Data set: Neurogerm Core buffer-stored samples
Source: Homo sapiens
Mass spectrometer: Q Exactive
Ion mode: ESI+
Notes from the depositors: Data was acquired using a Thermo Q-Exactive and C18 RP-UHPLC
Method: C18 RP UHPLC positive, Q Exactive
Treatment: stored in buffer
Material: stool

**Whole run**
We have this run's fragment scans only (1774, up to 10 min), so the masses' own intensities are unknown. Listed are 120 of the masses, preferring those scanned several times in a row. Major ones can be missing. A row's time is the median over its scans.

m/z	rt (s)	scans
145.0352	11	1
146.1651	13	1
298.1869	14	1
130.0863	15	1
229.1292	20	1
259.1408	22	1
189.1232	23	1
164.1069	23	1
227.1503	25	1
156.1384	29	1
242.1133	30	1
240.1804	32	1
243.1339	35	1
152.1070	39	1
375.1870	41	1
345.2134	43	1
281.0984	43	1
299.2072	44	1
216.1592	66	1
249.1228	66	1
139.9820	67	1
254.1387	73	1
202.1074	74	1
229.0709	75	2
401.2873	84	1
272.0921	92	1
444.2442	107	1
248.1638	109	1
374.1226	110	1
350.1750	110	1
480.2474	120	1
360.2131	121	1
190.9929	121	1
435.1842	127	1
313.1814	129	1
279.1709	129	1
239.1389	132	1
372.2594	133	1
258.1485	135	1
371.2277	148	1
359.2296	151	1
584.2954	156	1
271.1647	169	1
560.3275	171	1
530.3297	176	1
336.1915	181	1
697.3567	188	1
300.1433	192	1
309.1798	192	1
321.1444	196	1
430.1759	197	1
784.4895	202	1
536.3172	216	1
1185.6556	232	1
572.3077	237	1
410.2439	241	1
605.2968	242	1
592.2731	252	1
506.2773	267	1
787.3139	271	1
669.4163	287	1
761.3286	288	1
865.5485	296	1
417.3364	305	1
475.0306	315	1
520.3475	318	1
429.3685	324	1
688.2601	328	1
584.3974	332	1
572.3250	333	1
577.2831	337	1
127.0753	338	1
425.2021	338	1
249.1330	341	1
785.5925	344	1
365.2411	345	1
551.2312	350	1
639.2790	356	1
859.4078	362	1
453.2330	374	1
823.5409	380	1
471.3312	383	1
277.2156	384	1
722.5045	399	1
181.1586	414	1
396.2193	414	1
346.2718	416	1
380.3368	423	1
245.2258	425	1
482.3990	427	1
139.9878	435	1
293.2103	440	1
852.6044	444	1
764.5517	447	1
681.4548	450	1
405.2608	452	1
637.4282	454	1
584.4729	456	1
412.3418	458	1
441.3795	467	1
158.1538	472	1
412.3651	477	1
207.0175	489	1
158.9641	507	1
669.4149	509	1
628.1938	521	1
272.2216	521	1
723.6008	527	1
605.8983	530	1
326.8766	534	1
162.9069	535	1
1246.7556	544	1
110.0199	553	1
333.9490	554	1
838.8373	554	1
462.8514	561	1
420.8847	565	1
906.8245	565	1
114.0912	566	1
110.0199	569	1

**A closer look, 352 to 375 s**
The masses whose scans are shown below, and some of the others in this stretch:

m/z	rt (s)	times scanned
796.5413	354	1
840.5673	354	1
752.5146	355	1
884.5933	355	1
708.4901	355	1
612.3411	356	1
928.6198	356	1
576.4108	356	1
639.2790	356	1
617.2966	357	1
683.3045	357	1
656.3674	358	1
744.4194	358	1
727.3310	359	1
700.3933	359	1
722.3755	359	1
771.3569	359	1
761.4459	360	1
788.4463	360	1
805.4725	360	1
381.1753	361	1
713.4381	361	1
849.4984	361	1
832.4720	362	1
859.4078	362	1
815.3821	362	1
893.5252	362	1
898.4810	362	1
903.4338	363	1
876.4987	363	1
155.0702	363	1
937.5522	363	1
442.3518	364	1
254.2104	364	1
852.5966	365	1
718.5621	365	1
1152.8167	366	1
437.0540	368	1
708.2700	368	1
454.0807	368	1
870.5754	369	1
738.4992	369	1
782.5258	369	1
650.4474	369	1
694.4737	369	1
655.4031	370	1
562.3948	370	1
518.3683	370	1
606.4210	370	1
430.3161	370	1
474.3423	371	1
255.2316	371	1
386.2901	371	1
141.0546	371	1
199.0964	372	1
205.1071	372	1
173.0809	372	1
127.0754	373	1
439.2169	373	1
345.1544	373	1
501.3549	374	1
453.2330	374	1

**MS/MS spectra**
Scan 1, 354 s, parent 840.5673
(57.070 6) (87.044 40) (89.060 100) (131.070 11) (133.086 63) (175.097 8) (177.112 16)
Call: C42H82NO15+; most likely C42H78O15 as [M+NH4]+. No structure assigned. Estimated probability 0.71.
Peak assignments:
177.112: C8H17O4+
175.097: C8H15O4+
133.086: C6H13O3+
131.070: C6H11O3+
89.060: C4H9O2+
87.044: C4H7O2+
57.070: C4H9+

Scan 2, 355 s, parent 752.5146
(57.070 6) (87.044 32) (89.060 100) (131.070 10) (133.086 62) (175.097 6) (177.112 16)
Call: [M+NH4]+ of C38H70O13; best candidate, uncertain: CC(C)(C)CC(C)(C)c1ccc(OCCOCCOCCOCCOCCOCCOCCOCCOCCOCCOCCOCCO)cc1. Estimated probability 0.53. Class: Benzene and substituted derivatives.
Peak assignments:
177.112: C8H17O4+
175.097: C8H15O4+
133.086: C6H13O3+
131.070: C6H11O3+
89.060: C4H9O2+
87.044: C4H7O2+
57.070: C4H9+
Chance of each structure for C38H70O13 [M+NH4]+:
CC(C)(C)CC(C)(C)c1ccc(OCCOCCOCCOCCOCCOCCOCCOCCOCCOCCOCCOCCO)cc1 53%
CC(C)(C)c1ccc(OCCOCCOCCOCCOCCOCCOCCOCCOCCOCCOCCOCCO)c(C(C)(C)C)c1 4%
CC(C)(C)CC(C)(C)C(O)(COCCOCCOCCOCCOCCOCCOCCOCCOCCOCCOCCO)c1ccccc1 3%
not listed 40%

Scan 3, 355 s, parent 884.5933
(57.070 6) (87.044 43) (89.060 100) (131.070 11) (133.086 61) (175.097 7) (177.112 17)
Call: Tentative composition C44H86NO16+. Estimated probability 0.55.
Peak assignments:
177.112: C8H17O4+
175.097: C8H15O4+
133.086: C6H13O3+
131.070: C6H11O3+
89.060: C4H9O2+
87.044: C4H7O2+
57.070: C4H9+
Chance of each structure for C44H82O16 [M+NH4]+:
CC(C)(C)CC(C)(C)c1ccc(OCCOCCOCCOCCOCCOCCOCCOCCOCCOCCOCCOCCOCCOCCOCCO)cc1 43%
not listed 57%

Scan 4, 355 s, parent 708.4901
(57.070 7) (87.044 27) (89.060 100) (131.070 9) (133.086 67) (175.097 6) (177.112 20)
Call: [M+NH4]+ of C36H66O12; best candidate, uncertain: Octoxynol-11, CC(C)(C)CC(C)(C)c1ccc(OCCOCCOCCOCCOCCOCCOCCOCCOCCOCCOCCO)cc1. Estimated probability 0.64. Class: Benzene and substituted derivatives.
Peak assignments:
177.112: C8H17O4+
175.097: C8H15O4+
133.086: C6H13O3+
131.070: C6H11O3+
89.060: C4H9O2+
87.044: C4H7O2+
57.070: C4H9+
Chance of each structure for C36H66O12 [M+NH4]+:
Octoxynol-11, CC(C)(C)CC(C)(C)c1ccc(OCCOCCOCCOCCOCCOCCOCCOCCOCCOCCOCCO)cc1 64%
not listed 36%

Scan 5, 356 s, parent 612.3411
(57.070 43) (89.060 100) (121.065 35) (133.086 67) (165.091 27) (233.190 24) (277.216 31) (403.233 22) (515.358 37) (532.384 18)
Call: C28H54NO11S+; most likely C28H50O11S as [M+NH4]+. No structure assigned. Estimated probability 0.94. Class: Benzene and substituted derivatives.
Peak assignments:
532.384: C28H54NO8+ (SO3 lost)
515.358: C28H51O8+ (H3NO3S lost)
403.233: C20H35O8+
277.216: C18H29O2+
233.190: C16H25O+
165.091: C10H13O2+
133.086: C6H13O3+
121.065: C8H9O+
89.060: C4H9O2+
57.070: C4H9+
Chance of each structure for C28H50O11S [M+NH4]+:
CC(C)(C)CC(C)(C)c1ccc(OCCOCCOCCOCCOCCOCCOCCOS(=O)(=O)O)cc1 (in silico) 17%
not listed 83%

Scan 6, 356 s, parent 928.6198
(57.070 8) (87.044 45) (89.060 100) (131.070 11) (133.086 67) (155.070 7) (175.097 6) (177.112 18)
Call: [M+NH4]+ of C46H86O17; a weak lead is CC(C)(C)CC(C)(C)c1ccc(OCCOCCOCCOCCOCCOCCOCCOCCOCCOCCOCCOCCOCCOCCOCCOCCO)cc1 or something close to it. Estimated probability 0.51.
Peak assignments:
177.112: C8H17O4+
175.097: C8H15O4+
155.070: C8H11O3+
133.086: C6H13O3+
131.070: C6H11O3+
89.060: C4H9O2+
87.044: C4H7O2+
57.070: C4H9+
Chance of each structure for C46H86O17 [M+NH4]+:
CC(C)(C)CC(C)(C)c1ccc(OCCOCCOCCOCCOCCOCCOCCOCCOCCOCCOCCOCCOCCOCCOCCOCCO)cc1 35%
CCCCCCCCc1ccc(OCCOCCOCCOCCOCCOCCOCCOCCOCCOCCOCCOCCOCCOCCOCCOCCO)cc1 25%
not listed 40%

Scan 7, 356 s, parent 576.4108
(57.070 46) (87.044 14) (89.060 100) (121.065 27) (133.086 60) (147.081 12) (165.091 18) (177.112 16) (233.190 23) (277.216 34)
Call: Composition C30H58NO9+; not identified further. Estimated probability 1.00.
Peak assignments:
277.216: C18H29O2+
233.190: C16H25O+
177.112: C8H17O4+
165.091: C10H13O2+
147.081: C10H11O+
133.086: C6H13O3+
121.065: C8H9O+
89.060: C4H9O2+
87.044: C4H7O2+
57.070: C4H9+

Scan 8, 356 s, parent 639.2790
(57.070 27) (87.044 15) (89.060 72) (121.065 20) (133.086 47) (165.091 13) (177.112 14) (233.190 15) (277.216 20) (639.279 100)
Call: Elutes with scan 5, and together they fit one molecule, C28H50O11S, as [M+NH4]+ there and [M+2Na-H]+ here. Without that clue: Fragments with one fitting formula: 133.086 C6H13O3+, 121.065 C8H9O+, 89.060 C4H9O2+, 87.044 C4H7O2+, 57.070 C4H9+.

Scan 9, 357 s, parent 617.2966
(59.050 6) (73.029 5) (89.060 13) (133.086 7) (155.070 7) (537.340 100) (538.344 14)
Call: Elutes with scan 5, and the two masses fit one molecule, C28H50O11S, as [M+NH4]+ there and [M+Na]+ here. So this ion is probably C28H50NaO11S+.
Peak assignments:
537.340: C28H50NaO8+ (SO3 lost)
155.070: C8H11O3+
133.086: C6H13O3+
89.060: C4H9O2+
73.029: C3H5O2+
59.050: C3H7O+

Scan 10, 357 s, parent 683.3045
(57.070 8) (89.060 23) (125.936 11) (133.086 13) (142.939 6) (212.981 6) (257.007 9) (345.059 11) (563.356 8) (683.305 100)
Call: Fragments with one fitting formula: 133.086 C6H13O3+, 89.060 C4H9O2+, 57.070 C4H9+.

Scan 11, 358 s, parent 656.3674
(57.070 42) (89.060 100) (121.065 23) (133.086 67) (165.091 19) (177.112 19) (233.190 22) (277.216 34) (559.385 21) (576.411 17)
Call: C30H58NO12S+; most likely C30H54O12S as [M+NH4]+. No structure assigned. Estimated probability 0.87.
Peak assignments:
576.411: C30H58NO9+ (SO3 lost)
559.385: C30H55O9+ (H3NO3S lost)
277.216: C18H29O2+
233.190: C16H25O+
177.112: C8H17O4+
165.091: C10H13O2+
133.086: C6H13O3+
121.065: C8H9O+
89.060: C4H9O2+
57.070: C4H9+
Chance of each structure for C30H54O12S [M+NH4]+:
CC(C)(C)CC(C)(C)c1ccc(OCCOCCOCCOCCOCCOCCOCCOCCOS(=O)(=O)O)cc1 (in silico) 16%
not listed 84%

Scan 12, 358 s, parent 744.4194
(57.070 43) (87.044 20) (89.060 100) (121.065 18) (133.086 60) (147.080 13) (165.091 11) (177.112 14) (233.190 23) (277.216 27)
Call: Tentative composition C34H66NO14S+. Estimated probability 0.51.
Peak assignments:
277.216: C18H29O2+
233.190: C16H25O+
177.112: C8H17O4+
165.091: C10H13O2+
147.080: C10H11O+
133.086: C6H13O3+
121.065: C8H9O+
89.060: C4H9O2+
87.044: C4H7O2+
57.070: C4H9+
Chance of each structure for C34H62O14S [M+NH4]+:
CC(C)(C)CC(C)(C)c1ccc(OCCOCCOCCOCCOCCOCCOCCOCCOCCOCCOS(=O)(=O)O)cc1 (in silico) 17%
not listed 83%

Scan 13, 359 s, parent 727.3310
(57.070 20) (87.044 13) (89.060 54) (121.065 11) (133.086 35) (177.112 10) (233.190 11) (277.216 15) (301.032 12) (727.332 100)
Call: Fragments with one fitting formula: 133.086 C6H13O3+, 121.065 C8H9O+, 89.060 C4H9O2+, 87.044 C4H7O2+, 57.070 C4H9+.

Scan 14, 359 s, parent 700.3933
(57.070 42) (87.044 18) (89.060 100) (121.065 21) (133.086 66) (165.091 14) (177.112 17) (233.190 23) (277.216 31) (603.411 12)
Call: C32H62NO13S+; most likely C32H58O13S as [M+NH4]+. No structure assigned. Estimated probability 0.86.
Peak assignments:
603.411: C32H59O10+ (H3NO3S lost)
277.216: C18H29O2+
233.190: C16H25O+
177.112: C8H17O4+
165.091: C10H13O2+
133.086: C6H13O3+
121.065: C8H9O+
89.060: C4H9O2+
87.044: C4H7O2+
57.070: C4H9+
Chance of each structure for C32H58O13S [M+NH4]+:
CC(C)(C)CC(C)(C)c1ccc(OCCOCCOCCOCCOCCOCCOCCOCCOCCOS(=O)(=O)O)cc1 (in silico) 12%
CCCCCCCCc1cccc(OCCOCCOCCOCCOCCOCCOCCOCCOCCOS(=O)(=O)O)c1 4%
not listed 84%

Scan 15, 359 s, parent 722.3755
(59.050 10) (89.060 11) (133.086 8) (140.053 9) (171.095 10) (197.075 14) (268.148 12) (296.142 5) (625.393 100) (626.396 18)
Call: Composition C32H61NNaO13S+; not identified further. Another ion of the same compound would help confirm this. Estimated probability 0.91.
Peak assignments:
625.393: C32H58NaO10+ (H3NO3S lost)
140.053: C7H10NS+
133.086: C6H13O3+
89.060: C4H9O2+
59.050: C3H7O+

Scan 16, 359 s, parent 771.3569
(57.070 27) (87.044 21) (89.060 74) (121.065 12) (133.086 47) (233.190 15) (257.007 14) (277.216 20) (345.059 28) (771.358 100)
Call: Fragments with one fitting formula: 133.086 C6H13O3+, 121.065 C8H9O+, 89.060 C4H9O2+, 87.044 C4H7O2+, 57.070 C4H9+.

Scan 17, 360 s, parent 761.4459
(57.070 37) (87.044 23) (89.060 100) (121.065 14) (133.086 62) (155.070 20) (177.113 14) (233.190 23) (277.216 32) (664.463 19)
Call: Fragments with one fitting formula: 155.070 C8H11O3+, 133.086 C6H13O3+, 121.065 C8H9O+, 89.060 C4H9O2+, 87.044 C4H7O2+, 57.070 C4H9+.

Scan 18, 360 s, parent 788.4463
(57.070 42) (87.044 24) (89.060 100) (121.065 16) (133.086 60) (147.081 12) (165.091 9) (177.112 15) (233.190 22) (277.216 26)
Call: Fragments with one fitting formula: 133.086 C6H13O3+, 121.065 C8H9O+, 89.060 C4H9O2+, 87.044 C4H7O2+, 57.070 C4H9+.

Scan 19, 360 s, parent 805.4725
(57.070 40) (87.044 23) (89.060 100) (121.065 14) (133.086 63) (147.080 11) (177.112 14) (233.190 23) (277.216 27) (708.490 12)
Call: Fragments with one fitting formula: 133.086 C6H13O3+, 121.065 C8H9O+, 89.060 C4H9O2+, 87.044 C4H7O2+, 57.070 C4H9+.

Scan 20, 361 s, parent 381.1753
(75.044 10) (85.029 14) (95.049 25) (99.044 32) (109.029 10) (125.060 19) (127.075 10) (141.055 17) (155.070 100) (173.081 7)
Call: Composition C16H29O10+; not identified further. Estimated probability 0.98.
Peak assignments:
173.081: C8H13O4+
155.070: C8H11O3+
141.055: C7H9O3+
127.075: C7H11O2+
125.060: C7H9O2+
109.029: C6H5O2+
99.044: C5H7O2+
95.049: C6H7O+
85.029: C4H5O2+
75.044: C3H7O2+

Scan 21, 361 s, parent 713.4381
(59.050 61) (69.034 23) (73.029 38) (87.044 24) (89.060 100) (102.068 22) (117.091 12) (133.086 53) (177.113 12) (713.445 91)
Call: Fragments with one fitting formula: 133.086 C6H13O3+, 117.091 C6H13O2+, 89.060 C4H9O2+, 87.044 C4H7O2+, 73.029 C3H5O2+, 69.034 C4H5O+, 59.050 C3H7O+.

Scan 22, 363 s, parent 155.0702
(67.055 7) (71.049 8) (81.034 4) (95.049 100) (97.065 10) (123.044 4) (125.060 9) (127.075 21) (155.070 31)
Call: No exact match. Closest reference: 3,4-Dimethoxy-5-hydroxybenzaldehyde, COc1cc(C=O)cc(O)c1OC ([M+H]+ 183.0652), shifted by -27.9949 (-CO). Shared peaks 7, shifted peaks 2. So [M+H]+ of C8H10O3. Treat the relationship as a lead only.
Peak assignments:
155.070: C8H11O3+ precursor
127.075: C7H11O2+ (CO lost)
123.044: C7H7O2+ (CH4O lost)
95.049: C6H7O+ (C2H4O2 lost)
67.055: C5H7+ (C3H4O3 lost)

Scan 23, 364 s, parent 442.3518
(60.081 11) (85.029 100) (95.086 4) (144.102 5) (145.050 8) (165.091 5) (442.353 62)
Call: [M+H]+ of CAR 18:1;O, C25H47NO5 (rule-based lipid annotation).
Peak assignments:
442.353: C25H48NO5+ precursor
165.091: C10H13O2+
145.050: C6H9O4+
144.102: C7H14NO2+
95.086: C7H11+
85.029: C4H5O2+
60.081: C3H10N+

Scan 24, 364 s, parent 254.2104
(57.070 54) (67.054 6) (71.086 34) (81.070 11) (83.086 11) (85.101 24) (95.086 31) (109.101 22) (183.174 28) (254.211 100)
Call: Composition C15H28NO2+; not identified further. Estimated probability 1.00.
Peak assignments:
254.211: C15H28NO2+ precursor
183.174: C12H23O+ (C3H5NO lost)
109.101: C8H13+ (C7H15NO2 lost)
95.086: C7H11+ (C8H17NO2 lost)
85.101: C6H13+ (C9H15NO2 lost)
83.086: C6H11+ (C9H17NO2 lost)
81.070: C6H9+ (C9H19NO2 lost)
71.086: C5H11+ (C10H17NO2 lost)
67.054: C5H7+ (C10H21NO2 lost)
57.070: C4H9+ (C11H19NO2 lost)

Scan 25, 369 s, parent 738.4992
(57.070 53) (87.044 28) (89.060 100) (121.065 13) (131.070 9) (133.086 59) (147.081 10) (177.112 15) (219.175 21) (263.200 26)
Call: C37H72NO13+; most likely C37H68O13 as [M+NH4]+. No structure assigned. Estimated probability 0.96.
Peak assignments:
263.200: C17H27O2+
219.175: C15H23O+
177.112: C8H17O4+
147.081: C10H11O+
133.086: C6H13O3+
131.070: C6H11O3+
121.065: C8H9O+
89.060: C4H9O2+
87.044: C4H7O2+
57.070: C4H9+

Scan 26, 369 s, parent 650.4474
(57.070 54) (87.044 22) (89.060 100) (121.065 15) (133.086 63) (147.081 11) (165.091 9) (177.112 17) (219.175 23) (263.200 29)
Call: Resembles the [M+NH4]+ spectrum of Nonoxynol-9 (CCCCCCCCCc1ccc(OCCOCCOCCOCCOCCOCCOCCOCCOCCO)cc1, m/z 634.4525); the precursor differs by +O. (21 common, 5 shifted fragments) Ion C33H64NO11+, neutral C33H60O11. Suggests an extra oxygen (hydroxylated or oxidized form). The link is tentative.
Peak assignments:
263.200: C17H27O2+
177.112: C8H17O4+
165.091: C10H13O2+
147.081: C10H11O+
133.086: C6H13O3+
121.065: C8H9O+
89.060: C4H9O2+
87.044: C4H7O2+
57.070: C4H9+

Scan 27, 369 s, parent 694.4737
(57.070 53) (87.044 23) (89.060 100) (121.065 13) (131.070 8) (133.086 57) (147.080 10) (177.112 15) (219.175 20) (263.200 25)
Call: C35H68NO12+; most likely C35H64O12 as [M+NH4]+. No structure assigned. Estimated probability 0.97.
Peak assignments:
263.200: C17H27O2+
219.175: C15H23O+
177.112: C8H17O4+
147.080: C10H11O+
133.086: C6H13O3+
131.070: C6H11O3+
121.065: C8H9O+
89.060: C4H9O2+
87.044: C4H7O2+
57.070: C4H9+

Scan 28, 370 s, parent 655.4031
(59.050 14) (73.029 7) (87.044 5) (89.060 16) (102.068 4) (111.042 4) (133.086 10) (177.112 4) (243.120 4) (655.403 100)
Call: Appears at about the same time as scan 26, and together they fit one molecule, C33H60O11, as [M+NH4]+ there and [M+Na]+ here. So this ion is probably C33H60NaO11+.
Peak assignments:
655.403: C33H60NaO11+ precursor
243.120: C10H20NaO5+
177.112: C8H17O4+
133.086: C6H13O3+
111.042: C4H8NaO2+
89.060: C4H9O2+
87.044: C4H7O2+
73.029: C3H5O2+
59.050: C3H7O+

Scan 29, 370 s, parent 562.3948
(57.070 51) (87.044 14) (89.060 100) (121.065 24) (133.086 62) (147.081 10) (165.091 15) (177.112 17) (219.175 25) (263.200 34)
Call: C29H56NO9+; most likely C29H52O9 as [M+NH4]+. No structure assigned. Estimated probability 0.95. Class: Benzene and substituted derivatives.
Peak assignments:
263.200: C17H27O2+
219.175: C15H23O+
177.112: C8H17O4+
165.091: C10H13O2+
147.081: C10H11O+
133.086: C6H13O3+
121.065: C8H9O+
89.060: C4H9O2+
87.044: C4H7O2+
57.070: C4H9+

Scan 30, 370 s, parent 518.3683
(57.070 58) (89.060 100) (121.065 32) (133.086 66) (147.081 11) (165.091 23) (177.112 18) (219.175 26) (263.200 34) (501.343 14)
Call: C27H52NO8+; most likely C27H48O8 as [M+NH4]+. No structure assigned. Estimated probability 0.95. Class: Benzene and substituted derivatives.
Peak assignments:
501.343: C27H49O8+ (NH3 lost)
263.200: C17H27O2+
219.175: C15H23O+
165.091: C10H13O2+
147.081: C10H11O+
121.065: C8H9O+
57.070: C4H9+

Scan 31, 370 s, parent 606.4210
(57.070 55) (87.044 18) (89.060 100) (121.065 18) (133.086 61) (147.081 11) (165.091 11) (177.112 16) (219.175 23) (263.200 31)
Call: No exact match. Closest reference: Nonoxynol-9, CCCCCCCCCc1ccc(OCCOCCOCCOCCOCCOCCOCCOCCOCCO)cc1 ([M+NH4]+ 634.4525), shifted by -28.0313 (-C2H4). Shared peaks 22, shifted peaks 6. Ion C31H60NO10+, neutral C31H56O10. The scaffold is a hypothesis.
Peak assignments:
263.200: C17H27O2+
219.175: C15H23O+
177.112: C8H17O4+
165.091: C10H13O2+
147.081: C10H11O+
133.086: C6H13O3+
121.065: C8H9O+
89.060: C4H9O2+
87.044: C4H7O2+
57.070: C4H9+

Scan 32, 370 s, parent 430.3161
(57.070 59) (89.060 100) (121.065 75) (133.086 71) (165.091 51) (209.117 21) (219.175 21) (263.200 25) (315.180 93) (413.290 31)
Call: C23H44NO6+; most likely C23H40O6 as [M+NH4]+. No structure assigned. Estimated probability 0.98.
Peak assignments:
413.290: C23H41O6+ (NH3 lost)
315.180: C16H27O6+ (C7H17N lost)
219.175: C15H23O+
209.117: C12H17O3+
165.091: C10H13O2+
121.065: C8H9O+
57.070: C4H9+

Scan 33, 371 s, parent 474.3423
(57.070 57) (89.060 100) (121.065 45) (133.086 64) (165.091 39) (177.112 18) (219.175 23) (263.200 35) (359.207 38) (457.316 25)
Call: C25H48NO7+; most likely C25H44O7 as [M+NH4]+. No structure assigned. Estimated probability 0.98. Class: Benzene and substituted derivatives.
Peak assignments:
457.316: C25H45O7+ (NH3 lost)
359.207: C18H31O7+ (C7H17N lost)
219.175: C15H23O+
165.091: C10H13O2+
121.065: C8H9O+
57.070: C4H9+

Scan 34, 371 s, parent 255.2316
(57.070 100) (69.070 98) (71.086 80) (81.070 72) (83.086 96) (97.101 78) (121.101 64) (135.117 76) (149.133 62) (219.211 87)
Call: Composition C16H31O2+; not identified further. Estimated probability 1.00. Class: Fatty Acyls.
Peak assignments:
219.211: C16H27+ (2 H2O lost)
135.117: C10H15+
121.101: C9H13+
97.101: C7H13+ (C9H18O2 lost)
83.086: C6H11+ (C10H20O2 lost)
81.070: C6H9+ (C10H22O2 lost)
71.086: C5H11+ (C11H20O2 lost)
69.070: C5H9+ (C11H22O2 lost)
57.070: C4H9+ (C12H22O2 lost)

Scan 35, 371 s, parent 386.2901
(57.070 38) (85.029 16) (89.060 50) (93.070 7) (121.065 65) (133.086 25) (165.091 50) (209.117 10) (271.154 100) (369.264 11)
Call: Composition C21H40NO5+; not identified further. Estimated probability 1.00.
Peak assignments:
369.264: C21H37O5+ (NH3 lost)
271.154: C14H23O5+ (C7H17N lost)
209.117: C12H17O3+
165.091: C10H13O2+
121.065: C8H9O+
93.070: C7H9+
85.029: C4H5O2+
57.070: C4H9+

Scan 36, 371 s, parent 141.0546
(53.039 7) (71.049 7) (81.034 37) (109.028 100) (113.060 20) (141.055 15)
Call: Composition C7H9O3+; not identified further. May be an in-source fragment. Estimated probability 1.00.
Peak assignments:
141.055: C7H9O3+ precursor
113.060: C6H9O2+ (CO lost)
109.028: C6H5O2+ (CH4O lost)
81.034: C5H5O+ (C2H4O2 lost)
71.049: C4H7O+ (C3H2O2 lost)
53.039: C4H5+ (C3H4O3 lost)

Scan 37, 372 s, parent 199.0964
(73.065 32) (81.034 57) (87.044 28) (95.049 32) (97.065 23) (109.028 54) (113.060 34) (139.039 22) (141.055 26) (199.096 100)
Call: Composition C10H15O4+; not identified further. Estimated probability 0.99.
Peak assignments:
199.096: C10H15O4+ precursor
141.055: C7H9O3+ (C3H6O lost)
139.039: C7H7O3+ (C3H8O lost)
113.060: C6H9O2+ (C4H6O2 lost)
109.028: C6H5O2+ (C4H10O2 lost)
97.065: C6H9O+ (C4H6O3 lost)
95.049: C6H7O+ (C4H8O3 lost)
87.044: C4H7O2+ (C6H8O2 lost)
81.034: C5H5O+ (C5H10O3 lost)
73.065: C4H9O+ (C6H6O3 lost)

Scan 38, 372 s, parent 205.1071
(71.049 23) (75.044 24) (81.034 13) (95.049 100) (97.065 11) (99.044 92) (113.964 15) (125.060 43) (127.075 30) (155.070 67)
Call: Composition C9H17O5+; not identified further. Estimated probability 0.99.
Peak assignments:
155.070: C8H11O3+
127.075: C7H11O2+ (C2H6O3 lost)
125.060: C7H9O2+
99.044: C5H7O2+ (C4H10O3 lost)
97.065: C6H9O+ (C3H8O4 lost)
95.049: C6H7O+
81.034: C5H5O+
75.044: C3H7O2+ (C6H10O3 lost)
71.049: C4H7O+ (C5H10O4 lost)

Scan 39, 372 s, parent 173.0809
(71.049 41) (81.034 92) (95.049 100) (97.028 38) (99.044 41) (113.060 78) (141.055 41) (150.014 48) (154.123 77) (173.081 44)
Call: Composition C8H13O4+; not identified further. Estimated probability 1.00.
Peak assignments:
173.081: C8H13O4+ precursor
141.055: C7H9O3+ (CH4O lost)
113.060: C6H9O2+ (C2H4O2 lost)
99.044: C5H7O2+ (C3H6O2 lost)
97.028: C5H5O2+ (C3H8O2 lost)
95.049: C6H7O+ (C2H6O3 lost)
81.034: C5H5O+ (C3H8O3 lost)
71.049: C4H7O+ (C4H6O3 lost)

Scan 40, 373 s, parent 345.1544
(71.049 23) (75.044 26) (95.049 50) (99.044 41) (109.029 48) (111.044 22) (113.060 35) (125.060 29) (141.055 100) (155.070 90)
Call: Composition C16H25O8+; not identified further. Estimated probability 0.93.
Peak assignments:
155.070: C8H11O3+ (C8H14O5 lost)
141.055: C7H9O3+
125.060: C7H9O2+
113.060: C6H9O2+
111.044: C6H7O2+
109.029: C6H5O2+
99.044: C5H7O2+
95.049: C6H7O+
75.044: C3H7O2+
71.049: C4H7O+

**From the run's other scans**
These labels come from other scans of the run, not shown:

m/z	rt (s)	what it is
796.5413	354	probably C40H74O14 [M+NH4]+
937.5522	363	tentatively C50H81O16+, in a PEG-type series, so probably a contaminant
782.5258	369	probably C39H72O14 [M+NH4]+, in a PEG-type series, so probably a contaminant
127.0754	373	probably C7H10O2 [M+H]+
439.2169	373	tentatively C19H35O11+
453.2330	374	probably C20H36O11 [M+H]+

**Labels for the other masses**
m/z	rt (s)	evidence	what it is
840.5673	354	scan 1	probably C42H78O15 [M+NH4]+
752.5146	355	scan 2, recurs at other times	tentatively CC(C)(C)CC(C)(C)c1ccc(OCCOCCOCCOCCOCCOCCOCCOCCOCCOCCOCCOCCO)cc1, C38H70O13 [M+NH4]+, usually a lab contaminant (perhaps background, or a peak's tail)
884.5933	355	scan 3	tentatively C44H86NO16+
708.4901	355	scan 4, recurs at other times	tentatively Octoxynol-11, C36H66O12 [M+NH4]+, usually a lab contaminant (perhaps background, or a peak's tail)
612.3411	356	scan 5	probably C28H50O11S [M+NH4]+, in a PEG-type series, so probably a contaminant
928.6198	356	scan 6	tentatively CC(C)(C)CC(C)(C)c1ccc(OCCOCCOCCOCCOCCOCCOCCOCCOCCOCCOCCOCCOCCOCCOCCOCCO)cc1 or an isomer, C46H86O17 [M+NH4]+, usually a lab contaminant
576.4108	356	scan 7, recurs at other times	C30H58NO9+ (perhaps background, or a peak's tail)
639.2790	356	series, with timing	probably [M+2Na-H]+ of the molecule that gives 612.3411 (C28H50O11S), in a PEG-type series, so probably a contaminant
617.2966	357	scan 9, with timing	probably [M+Na]+ of the molecule that gives 612.3411 (C28H50O11S), in a PEG-type series, so probably a contaminant
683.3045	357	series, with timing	probably [M+2Na-H]+ of the molecule that gives 656.3674 (C30H54O12S), in a PEG-type series, so probably a contaminant
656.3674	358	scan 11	probably C30H54O12S [M+NH4]+, in a PEG-type series, so probably a contaminant
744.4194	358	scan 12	tentatively C34H66NO14S+, in a PEG-type series, so probably a contaminant
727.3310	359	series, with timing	probably [M+2Na-H]+ of the molecule that gives 700.3933 (C32H58O13S), in a PEG-type series, so probably a contaminant
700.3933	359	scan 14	probably C32H58O13S [M+NH4]+, in a PEG-type series, so probably a contaminant
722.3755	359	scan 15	probably C32H61NNaO13S+
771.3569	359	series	likely an ethoxylated polymer, one of a series 44.026 Da apart in neutral mass
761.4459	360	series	likely an ethoxylated polymer, one of a series 44.026 Da apart in neutral mass
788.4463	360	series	likely an ethoxylated polymer, one of a series 44.026 Da apart in neutral mass
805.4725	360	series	likely an ethoxylated polymer, one of a series 44.026 Da apart in neutral mass
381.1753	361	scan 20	C16H29O10+
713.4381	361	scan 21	unknown
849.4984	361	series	likely an ethoxylated polymer, one of a series 44.026 Da apart in neutral mass
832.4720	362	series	likely an ethoxylated polymer, one of a series 44.026 Da apart in neutral mass
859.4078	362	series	likely an ethoxylated polymer, one of a series 44.026 Da apart in neutral mass
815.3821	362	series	likely an ethoxylated polymer, one of a series 44.026 Da apart in neutral mass
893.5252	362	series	likely an ethoxylated polymer, one of a series 44.026 Da apart in neutral mass
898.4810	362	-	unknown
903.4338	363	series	likely an ethoxylated polymer, one of a series 44.026 Da apart in neutral mass
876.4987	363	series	likely an ethoxylated polymer, one of a series 44.026 Da apart in neutral mass
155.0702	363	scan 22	probably C8H10O3 [M+H]+
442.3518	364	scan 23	CAR 18:1;O, C25H47NO5 [M+H]+
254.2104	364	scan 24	C15H28NO2+
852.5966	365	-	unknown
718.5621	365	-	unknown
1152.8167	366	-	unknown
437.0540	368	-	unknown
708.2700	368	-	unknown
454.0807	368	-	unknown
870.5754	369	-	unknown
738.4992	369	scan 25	probably C37H68O13 [M+NH4]+, in a PEG-type series, so probably a contaminant
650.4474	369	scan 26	probably C33H60O11 [M+NH4]+, in a PEG-type series, so probably a contaminant
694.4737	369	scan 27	probably C35H64O12 [M+NH4]+, in a PEG-type series, so probably a contaminant
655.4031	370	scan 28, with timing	probably [M+Na]+ of the molecule that gives 650.4474 (C33H60O11), in a PEG-type series, so probably a contaminant
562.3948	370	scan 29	probably C29H52O9 [M+NH4]+, in a PEG-type series, so probably a contaminant
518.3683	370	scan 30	probably C27H48O8 [M+NH4]+, in a PEG-type series, so probably a contaminant
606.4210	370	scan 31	probably C31H56O10 [M+NH4]+, in a PEG-type series, so probably a contaminant
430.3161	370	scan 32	probably C23H40O6 [M+NH4]+, in a PEG-type series, so probably a contaminant
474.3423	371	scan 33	probably C25H44O7 [M+NH4]+, in a PEG-type series, so probably a contaminant
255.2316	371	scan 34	C16H31O2+
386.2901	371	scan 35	C21H40NO5+, in a PEG-type series, so probably a contaminant
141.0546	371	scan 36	C7H9O3+
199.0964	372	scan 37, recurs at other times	C10H15O4+ (perhaps background, or a peak's tail)
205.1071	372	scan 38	C9H17O5+
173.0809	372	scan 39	C8H13O4+
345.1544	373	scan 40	C16H25O8+
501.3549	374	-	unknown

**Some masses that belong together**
- At 356 s, 3 masses probably come from one molecule, C28H50O11S, in a PEG-type series, so probably a contaminant: 612.3411 [M+NH4]+, 617.2966 [M+Na]+ and 639.2790 [M+2Na-H]+.
- At 358 s, 2 masses probably come from one molecule, C30H54O12S, in a PEG-type series, so probably a contaminant: 656.3674 [M+NH4]+ and 683.3045 [M+2Na-H]+.
- At 359 s, 2 masses probably come from one molecule, C32H58O13S, in a PEG-type series, so probably a contaminant: 700.3933 [M+NH4]+ and 727.3310 [M+2Na-H]+.
- At 369 s, 2 masses probably come from one molecule, C33H60O11, in a PEG-type series, so probably a contaminant: 650.4474 [M+NH4]+ and 655.4031 [M+Na]+.